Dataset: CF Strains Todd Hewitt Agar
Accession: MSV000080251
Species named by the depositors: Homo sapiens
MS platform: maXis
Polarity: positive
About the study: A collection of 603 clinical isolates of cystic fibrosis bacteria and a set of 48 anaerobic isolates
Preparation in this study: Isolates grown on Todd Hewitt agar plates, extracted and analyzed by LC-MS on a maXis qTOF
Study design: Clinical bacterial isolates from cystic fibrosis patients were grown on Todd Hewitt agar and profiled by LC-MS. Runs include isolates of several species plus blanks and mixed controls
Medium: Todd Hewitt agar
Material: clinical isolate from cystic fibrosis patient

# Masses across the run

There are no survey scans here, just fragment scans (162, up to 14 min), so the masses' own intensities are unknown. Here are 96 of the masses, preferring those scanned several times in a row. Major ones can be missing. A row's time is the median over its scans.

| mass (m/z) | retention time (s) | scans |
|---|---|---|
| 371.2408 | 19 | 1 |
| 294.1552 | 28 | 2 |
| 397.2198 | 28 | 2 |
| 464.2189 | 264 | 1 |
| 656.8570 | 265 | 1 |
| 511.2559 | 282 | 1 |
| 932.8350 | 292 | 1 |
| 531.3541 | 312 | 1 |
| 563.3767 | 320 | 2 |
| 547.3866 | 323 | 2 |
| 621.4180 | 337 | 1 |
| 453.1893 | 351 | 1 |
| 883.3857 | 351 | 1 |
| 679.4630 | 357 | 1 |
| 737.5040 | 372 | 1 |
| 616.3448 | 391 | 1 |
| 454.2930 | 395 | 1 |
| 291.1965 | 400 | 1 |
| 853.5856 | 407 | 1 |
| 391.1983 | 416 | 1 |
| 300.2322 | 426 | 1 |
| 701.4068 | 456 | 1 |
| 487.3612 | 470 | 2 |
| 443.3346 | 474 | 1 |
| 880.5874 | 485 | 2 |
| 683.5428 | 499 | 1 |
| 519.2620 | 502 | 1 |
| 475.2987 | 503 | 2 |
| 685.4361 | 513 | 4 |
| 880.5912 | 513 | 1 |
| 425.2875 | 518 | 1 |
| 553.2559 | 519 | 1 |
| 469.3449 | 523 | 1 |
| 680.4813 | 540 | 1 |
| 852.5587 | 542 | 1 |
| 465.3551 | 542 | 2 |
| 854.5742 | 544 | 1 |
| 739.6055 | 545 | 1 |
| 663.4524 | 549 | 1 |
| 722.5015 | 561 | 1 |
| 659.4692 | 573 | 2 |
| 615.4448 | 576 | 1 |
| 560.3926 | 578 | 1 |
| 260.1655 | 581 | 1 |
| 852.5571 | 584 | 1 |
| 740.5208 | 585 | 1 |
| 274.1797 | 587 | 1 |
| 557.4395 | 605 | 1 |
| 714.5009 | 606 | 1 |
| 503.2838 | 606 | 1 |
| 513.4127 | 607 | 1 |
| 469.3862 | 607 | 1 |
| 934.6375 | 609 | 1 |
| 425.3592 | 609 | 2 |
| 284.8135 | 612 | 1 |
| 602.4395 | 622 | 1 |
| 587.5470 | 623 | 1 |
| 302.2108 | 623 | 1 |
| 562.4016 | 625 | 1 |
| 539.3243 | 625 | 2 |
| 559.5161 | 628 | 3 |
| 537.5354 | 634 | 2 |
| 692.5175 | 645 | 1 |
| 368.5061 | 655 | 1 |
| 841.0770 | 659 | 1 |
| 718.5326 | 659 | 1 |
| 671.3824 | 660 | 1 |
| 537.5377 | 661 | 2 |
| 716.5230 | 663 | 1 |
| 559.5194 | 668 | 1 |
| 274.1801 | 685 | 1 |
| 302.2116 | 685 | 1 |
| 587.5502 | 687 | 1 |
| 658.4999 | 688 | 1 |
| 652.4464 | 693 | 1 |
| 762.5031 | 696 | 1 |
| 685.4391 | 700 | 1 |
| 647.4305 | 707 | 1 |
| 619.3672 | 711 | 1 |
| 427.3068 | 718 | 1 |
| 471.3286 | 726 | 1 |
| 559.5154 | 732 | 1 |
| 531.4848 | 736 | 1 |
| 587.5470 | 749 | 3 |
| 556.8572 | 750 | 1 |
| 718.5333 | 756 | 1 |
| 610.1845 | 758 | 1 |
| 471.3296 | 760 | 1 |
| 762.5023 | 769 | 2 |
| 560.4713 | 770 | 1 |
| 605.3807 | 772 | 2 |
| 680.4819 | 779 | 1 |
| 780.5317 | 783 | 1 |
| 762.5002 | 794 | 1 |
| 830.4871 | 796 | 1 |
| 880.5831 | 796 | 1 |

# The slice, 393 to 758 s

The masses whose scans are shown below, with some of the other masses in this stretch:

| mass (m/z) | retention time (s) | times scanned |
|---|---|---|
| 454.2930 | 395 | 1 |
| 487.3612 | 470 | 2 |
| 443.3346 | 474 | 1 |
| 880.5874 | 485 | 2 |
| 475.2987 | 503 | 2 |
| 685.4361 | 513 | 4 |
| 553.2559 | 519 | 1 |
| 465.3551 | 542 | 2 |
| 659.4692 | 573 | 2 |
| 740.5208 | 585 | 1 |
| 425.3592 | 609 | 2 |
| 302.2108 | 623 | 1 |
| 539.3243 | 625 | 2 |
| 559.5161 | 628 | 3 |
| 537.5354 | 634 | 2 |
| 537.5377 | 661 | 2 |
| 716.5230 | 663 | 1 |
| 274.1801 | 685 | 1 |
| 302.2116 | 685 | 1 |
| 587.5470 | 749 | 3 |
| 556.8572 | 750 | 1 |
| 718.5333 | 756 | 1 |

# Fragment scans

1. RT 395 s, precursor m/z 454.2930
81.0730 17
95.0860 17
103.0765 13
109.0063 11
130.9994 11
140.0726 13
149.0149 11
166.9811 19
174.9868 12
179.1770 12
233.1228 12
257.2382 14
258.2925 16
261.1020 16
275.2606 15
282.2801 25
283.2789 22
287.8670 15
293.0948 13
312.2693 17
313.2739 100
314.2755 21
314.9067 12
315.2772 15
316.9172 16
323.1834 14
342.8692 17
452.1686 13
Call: [M+H]+ of LPE 16:0, C21H44NO7P (rule-based lipid annotation).
Peak assignments: 95.0860 C7H11+; 282.2801 C18H36NO+; 313.2739 C19H37O3+

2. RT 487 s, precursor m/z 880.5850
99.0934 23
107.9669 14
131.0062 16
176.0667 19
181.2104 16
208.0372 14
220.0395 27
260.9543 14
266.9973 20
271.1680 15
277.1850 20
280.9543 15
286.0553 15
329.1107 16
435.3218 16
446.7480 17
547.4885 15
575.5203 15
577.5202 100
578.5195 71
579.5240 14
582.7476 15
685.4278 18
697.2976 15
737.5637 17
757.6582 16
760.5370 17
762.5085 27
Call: Best ion formula, uncertain: C45H87NO13P+. A better scan would help confirm this.
Peak assignments: 286.0553 C11H12NO8+; 547.4885 C32H67O6+; 575.5203 C34H71O6+; 577.5202 C37H69O4+; 685.4278 C33H66O12P+; 737.5637 C40H82O9P+

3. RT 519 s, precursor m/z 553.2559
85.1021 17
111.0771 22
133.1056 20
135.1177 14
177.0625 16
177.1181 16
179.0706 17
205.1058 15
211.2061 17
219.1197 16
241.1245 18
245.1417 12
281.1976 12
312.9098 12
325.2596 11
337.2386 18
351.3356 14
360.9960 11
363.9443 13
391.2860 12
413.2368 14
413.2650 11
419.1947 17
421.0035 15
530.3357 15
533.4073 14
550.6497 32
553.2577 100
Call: Small ions: 135.1177 C10H15+, 85.1021 C6H13+.

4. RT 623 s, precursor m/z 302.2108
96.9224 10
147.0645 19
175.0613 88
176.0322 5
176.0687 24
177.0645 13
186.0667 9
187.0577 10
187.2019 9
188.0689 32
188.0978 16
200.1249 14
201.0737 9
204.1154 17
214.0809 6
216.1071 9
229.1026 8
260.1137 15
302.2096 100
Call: Ion C19H28NO2+, likely [M+H]+ of C19H27NO2; structure open.
Peak assignments: 176.0687 C10H10NO2+; 188.0689 C11H10NO2+; 302.2096 C19H28NO2+ (precursor)

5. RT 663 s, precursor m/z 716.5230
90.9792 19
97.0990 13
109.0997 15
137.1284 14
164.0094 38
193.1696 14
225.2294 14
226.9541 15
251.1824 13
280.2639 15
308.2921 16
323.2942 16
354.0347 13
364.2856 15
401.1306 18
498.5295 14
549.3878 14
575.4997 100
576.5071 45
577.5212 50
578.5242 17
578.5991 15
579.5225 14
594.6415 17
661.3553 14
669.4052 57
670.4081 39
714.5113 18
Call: Fragments are those of a phosphatidylethanolamine. Mass fits PE 34:2, C39H74NO8P, as [M+H]+. Sum composition; the individual chains are not resolved.
Peak assignments: 109.0997 C8H13+; 164.0094 C4H7NO4P+; 251.1824 C12H27O5+; 280.2639 C18H34NO+; 308.2921 C20H38NO+; 323.2942 C21H39O2+; 364.2856 C22H38NO3+; 549.3878 C29H58O7P+; 575.4997 C37H67O4+; 576.5071 C33H71NO4P+; 577.5212 C37H69O4+

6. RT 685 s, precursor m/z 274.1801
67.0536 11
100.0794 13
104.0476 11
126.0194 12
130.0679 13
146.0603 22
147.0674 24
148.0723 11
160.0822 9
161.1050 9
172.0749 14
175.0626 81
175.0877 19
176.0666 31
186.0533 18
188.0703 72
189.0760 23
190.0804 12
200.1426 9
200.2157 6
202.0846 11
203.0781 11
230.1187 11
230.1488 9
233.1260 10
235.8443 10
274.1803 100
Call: Ion C17H24NO2+, likely [M+H]+ of C17H23NO2; structure open.
Peak assignments: 67.0536 C5H7+; 146.0603 C9H8NO+; 172.0749 C11H10NO+; 188.0703 C11H10NO2+ (C6H14 lost); 200.1426 C14H18N+ (C3H6O2 lost); 202.0846 C12H12NO2+ (C5H12 lost); 230.1187 C14H16NO2+ (C3H8 lost); 274.1803 C17H24NO2+ (precursor)

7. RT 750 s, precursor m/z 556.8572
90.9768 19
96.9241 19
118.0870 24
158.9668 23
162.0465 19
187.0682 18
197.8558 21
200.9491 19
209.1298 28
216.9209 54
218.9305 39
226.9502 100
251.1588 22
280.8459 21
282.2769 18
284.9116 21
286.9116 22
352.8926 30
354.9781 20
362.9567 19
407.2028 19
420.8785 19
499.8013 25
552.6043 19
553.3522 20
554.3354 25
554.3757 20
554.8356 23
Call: Formula candidates: C10H13BrCl2KN2O13+, score 0.60. If right, neutral C10H13BrCl2N2O13, [M+K]+. Under C10H13BrCl2KN2O13+: fragments: 499.8013 C7H6BrCl2KNO13+, 420.8785 C9H7BrClO12+, 216.9209 C6H4Cl2KO2+, 118.0870 C5H12NO2+.

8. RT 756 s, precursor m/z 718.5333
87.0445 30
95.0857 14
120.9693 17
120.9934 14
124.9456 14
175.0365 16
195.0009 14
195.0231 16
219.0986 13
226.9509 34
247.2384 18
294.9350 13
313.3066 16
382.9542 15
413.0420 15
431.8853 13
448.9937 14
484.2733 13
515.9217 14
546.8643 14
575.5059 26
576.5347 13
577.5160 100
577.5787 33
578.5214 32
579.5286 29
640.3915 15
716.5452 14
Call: Tentatively the lipid PE 34:1 (C39H76NO8P, [M+H]+).

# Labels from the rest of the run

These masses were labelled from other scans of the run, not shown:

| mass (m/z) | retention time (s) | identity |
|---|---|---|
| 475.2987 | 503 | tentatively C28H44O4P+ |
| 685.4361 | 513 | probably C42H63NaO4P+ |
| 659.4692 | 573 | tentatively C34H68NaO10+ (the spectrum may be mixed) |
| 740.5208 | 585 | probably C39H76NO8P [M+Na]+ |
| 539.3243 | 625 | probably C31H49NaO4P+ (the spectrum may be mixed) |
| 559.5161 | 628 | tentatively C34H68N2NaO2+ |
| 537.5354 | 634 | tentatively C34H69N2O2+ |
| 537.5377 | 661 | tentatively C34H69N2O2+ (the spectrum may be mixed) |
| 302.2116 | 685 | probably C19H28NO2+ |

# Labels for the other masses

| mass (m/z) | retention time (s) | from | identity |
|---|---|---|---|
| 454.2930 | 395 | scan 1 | LPE 16:0, C21H44NO7P [M+H]+ |
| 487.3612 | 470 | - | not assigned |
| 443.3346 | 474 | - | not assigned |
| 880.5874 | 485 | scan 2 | tentatively C45H87NO13P+ |
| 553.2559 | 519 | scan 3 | not assigned |
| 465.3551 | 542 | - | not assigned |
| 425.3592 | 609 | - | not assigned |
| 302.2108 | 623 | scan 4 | probably C19H27NO2 [M+H]+ |
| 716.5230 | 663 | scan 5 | PE 34:2, C39H74NO8P [M+H]+ |
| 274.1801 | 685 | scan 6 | probably C17H23NO2 [M+H]+ |
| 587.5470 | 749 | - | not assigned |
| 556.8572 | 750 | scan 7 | not assigned |
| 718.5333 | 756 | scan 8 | tentatively PE 34:1, C39H76NO8P [M+H]+ |